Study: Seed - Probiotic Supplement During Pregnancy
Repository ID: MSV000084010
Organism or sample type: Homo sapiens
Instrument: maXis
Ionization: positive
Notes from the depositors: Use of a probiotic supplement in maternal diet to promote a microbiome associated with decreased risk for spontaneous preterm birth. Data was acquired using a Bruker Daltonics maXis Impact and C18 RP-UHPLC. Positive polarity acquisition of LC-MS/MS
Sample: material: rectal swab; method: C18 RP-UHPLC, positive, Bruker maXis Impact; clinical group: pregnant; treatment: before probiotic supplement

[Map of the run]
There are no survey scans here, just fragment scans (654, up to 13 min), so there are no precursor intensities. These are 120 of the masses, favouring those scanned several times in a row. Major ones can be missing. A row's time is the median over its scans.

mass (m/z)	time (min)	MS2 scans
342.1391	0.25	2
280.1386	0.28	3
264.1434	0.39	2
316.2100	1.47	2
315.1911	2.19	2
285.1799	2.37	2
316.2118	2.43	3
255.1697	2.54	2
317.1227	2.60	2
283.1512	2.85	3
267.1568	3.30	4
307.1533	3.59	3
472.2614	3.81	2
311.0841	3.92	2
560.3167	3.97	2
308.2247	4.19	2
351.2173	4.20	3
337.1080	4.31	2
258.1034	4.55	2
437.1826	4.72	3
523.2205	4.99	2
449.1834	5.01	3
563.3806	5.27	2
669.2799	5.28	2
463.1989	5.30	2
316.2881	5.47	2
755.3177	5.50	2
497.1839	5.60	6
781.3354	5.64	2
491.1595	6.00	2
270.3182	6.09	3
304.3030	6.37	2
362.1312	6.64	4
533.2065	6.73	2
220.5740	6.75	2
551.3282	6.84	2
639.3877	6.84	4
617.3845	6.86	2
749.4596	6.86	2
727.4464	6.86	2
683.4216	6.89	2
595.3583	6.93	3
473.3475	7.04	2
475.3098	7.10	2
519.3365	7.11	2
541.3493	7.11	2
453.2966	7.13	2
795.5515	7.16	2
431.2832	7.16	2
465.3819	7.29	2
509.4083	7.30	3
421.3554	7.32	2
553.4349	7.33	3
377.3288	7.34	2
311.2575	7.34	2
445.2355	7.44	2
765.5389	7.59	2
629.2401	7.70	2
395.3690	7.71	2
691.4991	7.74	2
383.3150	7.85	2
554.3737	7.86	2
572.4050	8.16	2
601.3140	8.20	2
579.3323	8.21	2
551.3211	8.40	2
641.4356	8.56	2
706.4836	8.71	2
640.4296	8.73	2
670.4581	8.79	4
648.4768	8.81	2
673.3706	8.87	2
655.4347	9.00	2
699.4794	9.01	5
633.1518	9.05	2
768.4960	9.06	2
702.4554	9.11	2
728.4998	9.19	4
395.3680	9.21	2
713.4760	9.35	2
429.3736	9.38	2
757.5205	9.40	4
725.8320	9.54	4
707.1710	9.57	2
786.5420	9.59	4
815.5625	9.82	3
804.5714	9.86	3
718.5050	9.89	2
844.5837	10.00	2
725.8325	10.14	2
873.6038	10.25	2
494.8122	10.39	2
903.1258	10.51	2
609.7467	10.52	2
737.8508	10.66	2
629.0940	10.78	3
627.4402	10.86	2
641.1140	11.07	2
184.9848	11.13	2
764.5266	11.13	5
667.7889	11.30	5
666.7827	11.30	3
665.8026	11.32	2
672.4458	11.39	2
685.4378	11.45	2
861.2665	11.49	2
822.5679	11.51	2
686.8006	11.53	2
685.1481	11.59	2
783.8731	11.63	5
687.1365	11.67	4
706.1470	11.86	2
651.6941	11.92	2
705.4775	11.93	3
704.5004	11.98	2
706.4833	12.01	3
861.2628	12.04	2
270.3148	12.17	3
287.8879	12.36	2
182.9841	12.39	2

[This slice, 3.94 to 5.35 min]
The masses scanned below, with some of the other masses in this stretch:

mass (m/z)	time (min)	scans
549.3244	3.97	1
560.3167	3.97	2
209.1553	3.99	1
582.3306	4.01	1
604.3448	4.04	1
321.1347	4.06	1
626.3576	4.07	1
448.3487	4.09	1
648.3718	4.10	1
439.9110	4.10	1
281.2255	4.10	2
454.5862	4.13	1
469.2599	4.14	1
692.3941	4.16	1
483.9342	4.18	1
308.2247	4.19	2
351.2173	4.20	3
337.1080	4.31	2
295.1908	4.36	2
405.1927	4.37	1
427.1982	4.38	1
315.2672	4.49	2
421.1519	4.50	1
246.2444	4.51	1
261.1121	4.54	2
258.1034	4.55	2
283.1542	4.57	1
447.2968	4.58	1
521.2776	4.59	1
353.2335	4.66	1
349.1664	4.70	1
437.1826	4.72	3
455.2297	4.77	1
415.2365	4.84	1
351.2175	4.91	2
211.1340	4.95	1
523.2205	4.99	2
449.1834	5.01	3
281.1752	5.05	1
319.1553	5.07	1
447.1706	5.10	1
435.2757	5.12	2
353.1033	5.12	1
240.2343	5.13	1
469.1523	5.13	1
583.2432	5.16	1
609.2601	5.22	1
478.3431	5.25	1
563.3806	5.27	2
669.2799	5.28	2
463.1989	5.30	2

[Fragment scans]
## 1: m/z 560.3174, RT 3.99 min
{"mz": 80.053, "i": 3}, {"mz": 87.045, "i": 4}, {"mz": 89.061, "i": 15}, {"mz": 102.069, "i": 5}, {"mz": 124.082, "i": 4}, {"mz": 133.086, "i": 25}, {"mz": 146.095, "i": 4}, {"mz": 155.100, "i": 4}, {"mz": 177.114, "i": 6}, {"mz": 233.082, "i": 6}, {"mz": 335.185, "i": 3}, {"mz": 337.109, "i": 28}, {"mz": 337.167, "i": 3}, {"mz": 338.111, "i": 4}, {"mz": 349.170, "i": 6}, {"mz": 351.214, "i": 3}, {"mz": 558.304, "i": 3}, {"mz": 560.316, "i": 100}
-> By mass alone: 89.061 C4H9O2+, 87.045 C4H7O2+. Commonly read as 89.061 (polyethylene glycol unit), though other structures fit. Formula: undetermined. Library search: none.

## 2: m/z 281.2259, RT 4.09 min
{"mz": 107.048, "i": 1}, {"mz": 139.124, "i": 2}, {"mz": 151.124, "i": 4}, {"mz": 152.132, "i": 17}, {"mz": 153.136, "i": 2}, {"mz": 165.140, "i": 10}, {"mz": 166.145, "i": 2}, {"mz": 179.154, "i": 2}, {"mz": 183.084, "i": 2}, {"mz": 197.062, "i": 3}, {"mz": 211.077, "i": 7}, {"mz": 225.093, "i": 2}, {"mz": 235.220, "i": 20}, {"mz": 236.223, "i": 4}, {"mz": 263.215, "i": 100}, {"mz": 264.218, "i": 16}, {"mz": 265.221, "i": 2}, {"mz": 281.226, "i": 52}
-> Likely formula C16H28N2O2 ([M+H]+, ion C16H29N2O2+). This scan alone may not settle the call.
Annotated peaks: m/z 151.124 C9H15N2+; m/z 165.140 C10H17N2+; m/z 263.215 C16H27N2O+ (loss of H2O); m/z 281.226 precursor

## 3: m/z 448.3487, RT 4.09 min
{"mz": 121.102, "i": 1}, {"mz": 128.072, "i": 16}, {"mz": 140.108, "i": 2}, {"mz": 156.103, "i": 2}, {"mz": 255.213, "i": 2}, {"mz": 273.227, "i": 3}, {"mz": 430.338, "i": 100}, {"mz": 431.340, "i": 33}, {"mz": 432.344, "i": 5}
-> Composition C27H46NO4+; not identified further. This scan alone may not settle the call.

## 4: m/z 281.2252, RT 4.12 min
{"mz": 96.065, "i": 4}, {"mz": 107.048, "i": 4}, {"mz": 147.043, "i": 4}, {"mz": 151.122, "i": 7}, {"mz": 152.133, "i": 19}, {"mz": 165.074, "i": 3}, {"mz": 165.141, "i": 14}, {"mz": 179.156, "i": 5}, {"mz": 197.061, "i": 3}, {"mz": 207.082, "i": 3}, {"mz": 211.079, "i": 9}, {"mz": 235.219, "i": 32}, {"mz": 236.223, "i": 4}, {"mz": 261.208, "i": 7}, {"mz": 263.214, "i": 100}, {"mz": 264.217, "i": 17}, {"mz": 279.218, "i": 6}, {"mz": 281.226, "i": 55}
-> Likely formula C16H28N2O2 ([M+H]+, ion C16H29N2O2+). This scan alone may not settle the call.
Annotated peaks: m/z 151.122 C9H15N2+; m/z 179.156 C11H19N2+; m/z 235.219 C15H27N2+ (loss of CH2O2); m/z 263.214 C16H27N2O+ (loss of H2O); m/z 281.226 precursor

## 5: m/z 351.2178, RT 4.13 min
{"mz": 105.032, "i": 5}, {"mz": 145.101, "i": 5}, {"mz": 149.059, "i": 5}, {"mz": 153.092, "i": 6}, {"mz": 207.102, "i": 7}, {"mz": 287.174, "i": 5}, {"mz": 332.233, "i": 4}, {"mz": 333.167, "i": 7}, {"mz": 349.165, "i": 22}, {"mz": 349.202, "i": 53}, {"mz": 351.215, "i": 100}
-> Likely formula C20H30O5 ([M+H]+, ion C20H31O5+).

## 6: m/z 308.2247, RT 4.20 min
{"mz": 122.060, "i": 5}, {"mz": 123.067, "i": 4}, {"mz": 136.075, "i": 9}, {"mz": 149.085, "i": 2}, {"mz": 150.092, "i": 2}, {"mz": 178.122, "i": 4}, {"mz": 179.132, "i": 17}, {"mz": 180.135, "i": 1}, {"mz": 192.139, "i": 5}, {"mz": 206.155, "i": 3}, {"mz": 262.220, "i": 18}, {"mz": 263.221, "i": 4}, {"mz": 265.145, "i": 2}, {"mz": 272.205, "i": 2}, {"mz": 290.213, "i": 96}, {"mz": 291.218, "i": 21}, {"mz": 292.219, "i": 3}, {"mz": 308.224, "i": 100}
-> Likely formula C18H29NO3 ([M+H]+, ion C18H30NO3+). This scan alone may not settle the call.
Annotated peaks: m/z 122.060 C7H8NO+; m/z 136.075 C8H10NO+; m/z 178.122 C11H16NO+; m/z 192.139 C12H18NO+; m/z 262.220 C17H28NO+ (loss of CH2O2); m/z 290.213 C18H28NO2+ (loss of H2O); m/z 308.224 precursor

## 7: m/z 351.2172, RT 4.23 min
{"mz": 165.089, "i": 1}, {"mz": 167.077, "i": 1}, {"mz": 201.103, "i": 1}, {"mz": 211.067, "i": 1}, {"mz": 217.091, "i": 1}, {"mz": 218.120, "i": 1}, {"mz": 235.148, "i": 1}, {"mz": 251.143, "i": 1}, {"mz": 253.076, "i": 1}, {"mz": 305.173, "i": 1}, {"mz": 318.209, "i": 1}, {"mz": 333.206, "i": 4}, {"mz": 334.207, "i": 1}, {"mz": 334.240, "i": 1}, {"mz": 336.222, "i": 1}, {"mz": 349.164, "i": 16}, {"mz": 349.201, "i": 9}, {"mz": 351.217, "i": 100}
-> Best ion formula, uncertain: C18H32NaO5+. This scan alone may not settle the call.

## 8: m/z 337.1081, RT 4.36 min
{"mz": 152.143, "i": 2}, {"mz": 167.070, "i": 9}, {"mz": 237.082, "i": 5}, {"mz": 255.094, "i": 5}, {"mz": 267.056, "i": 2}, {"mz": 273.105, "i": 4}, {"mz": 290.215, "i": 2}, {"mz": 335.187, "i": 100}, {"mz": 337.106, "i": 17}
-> Best ion formula, uncertain: C20H17O5+. Possibly formed in the source. Some main peaks are unassigned, so the spectrum may be mixed.

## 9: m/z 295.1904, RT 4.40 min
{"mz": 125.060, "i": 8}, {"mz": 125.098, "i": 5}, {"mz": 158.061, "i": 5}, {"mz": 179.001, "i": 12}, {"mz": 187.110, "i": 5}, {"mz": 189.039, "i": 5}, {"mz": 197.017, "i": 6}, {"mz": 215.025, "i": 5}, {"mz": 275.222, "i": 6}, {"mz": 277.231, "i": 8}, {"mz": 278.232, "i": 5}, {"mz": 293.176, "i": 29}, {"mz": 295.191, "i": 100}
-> Best ion formula, uncertain: C17H27O4+. This ion alone may not settle the call.

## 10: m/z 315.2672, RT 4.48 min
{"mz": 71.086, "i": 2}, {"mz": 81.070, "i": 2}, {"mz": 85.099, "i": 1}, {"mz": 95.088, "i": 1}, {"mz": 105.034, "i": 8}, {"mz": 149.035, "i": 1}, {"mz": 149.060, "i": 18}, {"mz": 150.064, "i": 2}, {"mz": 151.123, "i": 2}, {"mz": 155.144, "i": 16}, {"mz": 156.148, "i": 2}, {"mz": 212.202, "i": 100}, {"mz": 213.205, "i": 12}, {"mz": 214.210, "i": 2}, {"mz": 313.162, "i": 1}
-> Tentatively 2-[3-(decanoylamino)propyl-dimethylazaniumyl]acetate, CCCCCCCCCC(=O)NCCC[N+](C)(C)CC(=O)[O-] (C17H34N2O3, [M+H]+).
Possible structures for C17H34N2O3 [M+H]+ (probability): 2-[3-(decanoylamino)propyl-dimethylazaniumyl]acetate, CCCCCCCCCC(=O)NCCC[N+](C)(C)CC(=O)[O-]: 0.51; not listed: 0.49
Annotated peaks: m/z 105.034 C7H5O+; m/z 149.060 C9H9O2+; m/z 155.144 C10H19O+; m/z 212.202 C13H26NO+

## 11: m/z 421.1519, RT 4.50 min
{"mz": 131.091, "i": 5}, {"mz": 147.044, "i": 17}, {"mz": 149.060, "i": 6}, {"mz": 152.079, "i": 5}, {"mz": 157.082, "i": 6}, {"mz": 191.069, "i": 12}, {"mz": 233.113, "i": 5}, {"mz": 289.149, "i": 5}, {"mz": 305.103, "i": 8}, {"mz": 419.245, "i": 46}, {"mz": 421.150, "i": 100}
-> Best ion formula, uncertain: C19H26NaO9+. This ion alone may not settle the call.

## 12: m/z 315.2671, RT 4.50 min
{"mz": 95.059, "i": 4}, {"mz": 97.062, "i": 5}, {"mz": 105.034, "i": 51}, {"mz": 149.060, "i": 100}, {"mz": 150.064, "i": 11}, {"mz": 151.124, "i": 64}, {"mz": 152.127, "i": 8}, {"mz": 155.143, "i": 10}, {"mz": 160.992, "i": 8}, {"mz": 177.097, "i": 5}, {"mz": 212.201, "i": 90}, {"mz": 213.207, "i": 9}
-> Composition C17H35N2O3+; not identified further. This scan alone may not settle the call.
Possible structures for C17H34N2O3 [M+H]+ (probability): 2-[3-(decanoylamino)propyl-dimethylazaniumyl]acetate, CCCCCCCCCC(=O)NCCC[N+](C)(C)CC(=O)[O-]: 0.48; not listed: 0.52
Annotated peaks: m/z 95.059 C5H7N2+; m/z 105.034 C7H5O+; m/z 149.060 C9H9O2+; m/z 151.124 C9H15N2+; m/z 155.143 C10H19O+; m/z 212.201 C13H26NO+

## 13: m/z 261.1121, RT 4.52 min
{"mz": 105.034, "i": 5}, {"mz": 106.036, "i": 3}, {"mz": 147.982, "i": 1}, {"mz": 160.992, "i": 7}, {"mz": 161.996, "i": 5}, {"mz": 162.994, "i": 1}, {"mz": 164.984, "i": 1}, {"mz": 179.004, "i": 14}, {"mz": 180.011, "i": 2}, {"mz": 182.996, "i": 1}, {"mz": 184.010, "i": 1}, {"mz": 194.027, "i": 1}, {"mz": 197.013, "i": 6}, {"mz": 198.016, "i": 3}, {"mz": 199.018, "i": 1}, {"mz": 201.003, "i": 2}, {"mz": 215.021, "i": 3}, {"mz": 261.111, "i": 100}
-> Best ion formula, uncertain: C13H18NaO4+. This ion alone may not settle the call.

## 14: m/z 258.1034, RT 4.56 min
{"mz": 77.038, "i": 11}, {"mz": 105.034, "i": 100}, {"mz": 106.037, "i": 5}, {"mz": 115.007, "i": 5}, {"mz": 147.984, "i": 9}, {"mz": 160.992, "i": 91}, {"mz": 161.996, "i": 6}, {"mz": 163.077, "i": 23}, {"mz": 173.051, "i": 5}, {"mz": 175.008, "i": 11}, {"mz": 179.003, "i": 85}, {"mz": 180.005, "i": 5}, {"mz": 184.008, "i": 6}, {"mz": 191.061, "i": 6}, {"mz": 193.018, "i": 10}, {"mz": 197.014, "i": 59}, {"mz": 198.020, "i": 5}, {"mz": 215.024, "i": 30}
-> Reads as metal adduct ion.

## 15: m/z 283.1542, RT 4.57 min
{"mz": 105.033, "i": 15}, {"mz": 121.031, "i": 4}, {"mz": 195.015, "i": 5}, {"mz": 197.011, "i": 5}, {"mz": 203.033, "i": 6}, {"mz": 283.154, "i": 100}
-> Best ion formula, uncertain: C15H23O5+.

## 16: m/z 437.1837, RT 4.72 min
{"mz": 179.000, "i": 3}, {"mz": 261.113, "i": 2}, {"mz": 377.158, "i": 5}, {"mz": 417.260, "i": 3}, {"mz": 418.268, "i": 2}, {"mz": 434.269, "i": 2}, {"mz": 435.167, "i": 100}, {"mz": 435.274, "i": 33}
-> Likely formula C20H30O9 ([M+Na]+, ion C20H30NaO9+).

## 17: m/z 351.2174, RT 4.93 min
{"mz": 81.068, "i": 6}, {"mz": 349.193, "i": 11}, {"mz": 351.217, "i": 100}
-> Best ion formula, uncertain: C18H32NaO5+. This scan alone may not settle the call.

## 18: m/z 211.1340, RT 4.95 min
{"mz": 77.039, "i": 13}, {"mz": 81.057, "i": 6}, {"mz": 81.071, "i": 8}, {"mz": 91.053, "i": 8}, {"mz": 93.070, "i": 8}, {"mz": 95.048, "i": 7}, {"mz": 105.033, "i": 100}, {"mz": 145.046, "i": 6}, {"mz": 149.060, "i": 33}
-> Likely formula C12H18O3 ([M+H]+, ion C12H19O3+). This scan alone may not settle the call.
Annotated peaks: m/z 77.039 C6H5+; m/z 81.071 C6H9+; m/z 91.053 C7H7+; m/z 93.070 C7H9+; m/z 95.048 C6H7O+; m/z 105.033 C7H5O+; m/z 149.060 C9H9O2+

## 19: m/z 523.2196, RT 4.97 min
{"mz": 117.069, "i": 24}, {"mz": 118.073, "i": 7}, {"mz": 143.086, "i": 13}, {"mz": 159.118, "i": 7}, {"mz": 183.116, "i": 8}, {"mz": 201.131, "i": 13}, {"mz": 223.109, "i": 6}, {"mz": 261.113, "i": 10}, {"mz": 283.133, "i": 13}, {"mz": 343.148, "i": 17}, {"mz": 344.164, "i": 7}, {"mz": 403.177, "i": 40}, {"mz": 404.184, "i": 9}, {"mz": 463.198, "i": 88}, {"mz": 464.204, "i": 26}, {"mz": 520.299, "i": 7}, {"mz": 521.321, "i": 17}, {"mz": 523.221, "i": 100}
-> Likely formula C24H36O11 ([M+Na]+, ion C24H36NaO11+). This scan alone may not settle the call.
Annotated peaks: m/z 143.086 C11H11+; m/z 159.118 C12H15+; m/z 223.109 C14H16NaO+; m/z 261.113 C15H17O4+; m/z 343.148 C18H24NaO5+; m/z 523.221 precursor

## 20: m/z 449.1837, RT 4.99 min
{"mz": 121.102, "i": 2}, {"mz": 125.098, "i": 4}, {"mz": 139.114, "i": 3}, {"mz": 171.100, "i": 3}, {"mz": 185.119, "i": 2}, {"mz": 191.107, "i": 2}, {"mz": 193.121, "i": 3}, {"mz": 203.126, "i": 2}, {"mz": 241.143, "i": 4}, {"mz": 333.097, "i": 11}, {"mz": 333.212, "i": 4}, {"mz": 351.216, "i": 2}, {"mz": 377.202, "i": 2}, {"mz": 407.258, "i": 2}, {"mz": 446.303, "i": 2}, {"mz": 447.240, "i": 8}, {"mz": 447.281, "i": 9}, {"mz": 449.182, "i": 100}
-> Best ion formula, uncertain: C21H30NaO9+. This scan alone may not settle the call.
Annotated peaks: m/z 121.102 C9H13+; m/z 125.098 C8H13O+; m/z 139.114 C9H15O+; m/z 185.119 C10H17O3+; m/z 333.097 C15H18NaO7+; m/z 449.182 precursor

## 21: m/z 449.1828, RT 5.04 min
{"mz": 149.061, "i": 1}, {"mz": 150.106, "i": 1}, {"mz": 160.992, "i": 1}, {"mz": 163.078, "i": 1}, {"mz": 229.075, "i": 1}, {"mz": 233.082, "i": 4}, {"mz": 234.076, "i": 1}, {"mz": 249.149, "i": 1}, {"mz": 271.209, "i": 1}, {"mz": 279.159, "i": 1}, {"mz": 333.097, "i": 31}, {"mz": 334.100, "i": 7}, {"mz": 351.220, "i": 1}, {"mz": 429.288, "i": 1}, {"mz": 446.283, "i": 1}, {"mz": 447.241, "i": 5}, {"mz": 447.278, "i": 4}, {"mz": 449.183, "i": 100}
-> Best ion formula, uncertain: C21H30NaO9+. This scan alone may not settle the call.
Annotated peaks: m/z 233.082 C13H13O4+; m/z 333.097 C15H18NaO7+; m/z 449.183 precursor

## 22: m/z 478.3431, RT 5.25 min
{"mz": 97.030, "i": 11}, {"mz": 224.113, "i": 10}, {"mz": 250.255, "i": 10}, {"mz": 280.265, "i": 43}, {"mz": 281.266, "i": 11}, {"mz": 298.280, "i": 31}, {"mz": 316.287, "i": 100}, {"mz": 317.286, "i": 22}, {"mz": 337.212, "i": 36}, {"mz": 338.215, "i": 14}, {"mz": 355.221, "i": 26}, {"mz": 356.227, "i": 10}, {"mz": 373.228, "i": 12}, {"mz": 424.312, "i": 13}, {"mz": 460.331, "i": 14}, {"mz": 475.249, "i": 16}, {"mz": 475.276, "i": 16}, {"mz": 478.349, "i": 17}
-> Best ion formula, uncertain: C24H48NO8+. This scan alone may not settle the call.
Annotated peaks: m/z 97.030 C5H5O2+; m/z 224.113 C8H18NO6+; m/z 250.255 C17H32N+; m/z 280.265 C18H34NO+; m/z 316.287 C18H38NO3+; m/z 317.286 C22H37O+; m/z 356.227 C15H34NO8+; m/z 460.331 C24H46NO7+ (loss of H2O)

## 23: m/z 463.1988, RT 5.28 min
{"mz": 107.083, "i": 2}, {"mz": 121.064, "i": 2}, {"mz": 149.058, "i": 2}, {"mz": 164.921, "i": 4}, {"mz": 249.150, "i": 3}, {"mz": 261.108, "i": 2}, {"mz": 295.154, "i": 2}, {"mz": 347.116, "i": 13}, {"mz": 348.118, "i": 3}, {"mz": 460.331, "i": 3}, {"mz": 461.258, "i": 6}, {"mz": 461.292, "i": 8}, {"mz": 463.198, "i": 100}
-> Best ion formula, uncertain: C22H32NaO9+. This scan alone may not settle the call.

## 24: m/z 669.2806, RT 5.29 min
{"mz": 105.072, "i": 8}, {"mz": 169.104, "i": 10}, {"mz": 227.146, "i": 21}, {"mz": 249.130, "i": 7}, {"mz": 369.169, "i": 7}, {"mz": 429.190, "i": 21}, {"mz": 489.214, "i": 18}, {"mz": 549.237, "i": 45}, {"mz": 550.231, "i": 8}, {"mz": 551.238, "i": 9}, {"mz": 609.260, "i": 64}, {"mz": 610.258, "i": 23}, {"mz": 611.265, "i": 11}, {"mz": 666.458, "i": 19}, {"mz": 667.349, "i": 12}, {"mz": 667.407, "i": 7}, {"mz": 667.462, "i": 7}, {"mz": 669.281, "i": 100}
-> Best ion formula, uncertain: C30H46NaO15+. This scan alone may not settle the call.
Annotated peaks: m/z 105.072 C8H9+; m/z 249.130 C18H17O+; m/z 369.169 C20H26NaO5+; m/z 429.190 C22H30NaO7+; m/z 489.214 C24H34NaO9+; m/z 669.281 precursor

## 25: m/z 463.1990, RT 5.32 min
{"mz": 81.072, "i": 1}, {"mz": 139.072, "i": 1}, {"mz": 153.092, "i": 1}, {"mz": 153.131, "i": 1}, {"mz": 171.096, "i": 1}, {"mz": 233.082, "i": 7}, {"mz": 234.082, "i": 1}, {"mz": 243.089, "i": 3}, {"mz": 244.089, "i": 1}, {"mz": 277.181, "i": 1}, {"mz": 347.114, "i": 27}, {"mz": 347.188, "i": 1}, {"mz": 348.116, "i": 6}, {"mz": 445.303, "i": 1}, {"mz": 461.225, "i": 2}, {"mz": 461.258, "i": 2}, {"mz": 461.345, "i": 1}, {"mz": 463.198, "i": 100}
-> Likely formula C22H32O9 ([M+Na]+, ion C22H32NaO9+). This scan alone may not settle the call.
Annotated peaks: m/z 139.072 C6H12NaO2+; m/z 153.092 C9H13O2+; m/z 233.082 C13H13O4+; m/z 243.089 C11H15O6+; m/z 347.114 C16H20NaO7+; m/z 347.188 C20H27O5+; m/z 463.198 precursor

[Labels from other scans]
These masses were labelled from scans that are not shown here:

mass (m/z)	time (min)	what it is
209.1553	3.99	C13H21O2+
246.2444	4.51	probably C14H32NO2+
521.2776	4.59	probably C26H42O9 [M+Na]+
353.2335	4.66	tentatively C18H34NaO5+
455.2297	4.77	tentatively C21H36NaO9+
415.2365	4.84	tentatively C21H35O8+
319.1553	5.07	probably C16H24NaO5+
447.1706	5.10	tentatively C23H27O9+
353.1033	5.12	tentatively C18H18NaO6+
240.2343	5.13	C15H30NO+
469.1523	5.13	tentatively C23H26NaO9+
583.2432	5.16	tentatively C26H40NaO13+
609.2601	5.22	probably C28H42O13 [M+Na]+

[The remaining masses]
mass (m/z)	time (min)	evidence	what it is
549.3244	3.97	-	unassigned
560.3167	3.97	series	likely a PEG-type polymer or detergent, in a series 44.026 Da apart in neutral mass
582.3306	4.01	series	likely a PEG-type polymer or detergent, in a series 44.026 Da apart in neutral mass
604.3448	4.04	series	likely a PEG-type polymer or detergent, in a series 44.026 Da apart in neutral mass
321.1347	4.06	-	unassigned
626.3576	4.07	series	likely a PEG-type polymer or detergent, in a series 44.026 Da apart in neutral mass
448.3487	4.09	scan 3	probably C27H46NO4+
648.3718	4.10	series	likely a PEG-type polymer or detergent, in a series 44.026 Da apart in neutral mass
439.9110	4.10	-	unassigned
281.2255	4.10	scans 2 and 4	probably C16H28N2O2 [M+H]+
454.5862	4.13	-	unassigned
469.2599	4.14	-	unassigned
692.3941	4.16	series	likely a PEG-type polymer or detergent, in a series 44.026 Da apart in neutral mass
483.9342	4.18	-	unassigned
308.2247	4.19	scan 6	probably C18H29NO3 [M+H]+
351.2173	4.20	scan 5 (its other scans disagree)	probably C20H30O5 [M+H]+
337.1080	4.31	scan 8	tentatively C20H17O5+ (the spectrum may be mixed)
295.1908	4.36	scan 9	tentatively C17H27O4+
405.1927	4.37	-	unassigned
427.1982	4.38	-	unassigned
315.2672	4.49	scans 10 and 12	tentatively 2-[3-(decanoylamino)propyl-dimethylazaniumyl]acetate, C17H34N2O3 [M+H]+, usually a lab contaminant
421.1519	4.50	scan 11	tentatively C19H26NaO9+
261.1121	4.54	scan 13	tentatively C13H18NaO4+
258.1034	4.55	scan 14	probably a metal adduct ion
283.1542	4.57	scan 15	tentatively C15H23O5+
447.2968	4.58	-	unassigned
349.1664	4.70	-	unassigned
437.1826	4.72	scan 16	probably C20H30O9 [M+Na]+
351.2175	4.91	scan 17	tentatively C18H32NaO5+
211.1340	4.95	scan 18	probably C12H18O3 [M+H]+
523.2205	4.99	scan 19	probably C24H36O11 [M+Na]+
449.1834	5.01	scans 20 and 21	tentatively C21H30NaO9+
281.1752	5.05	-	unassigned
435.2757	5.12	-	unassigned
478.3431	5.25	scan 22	tentatively C24H48NO8+
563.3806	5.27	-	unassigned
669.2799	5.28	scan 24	tentatively C30H46NaO15+
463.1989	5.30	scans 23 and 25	probably C22H32O9 [M+Na]+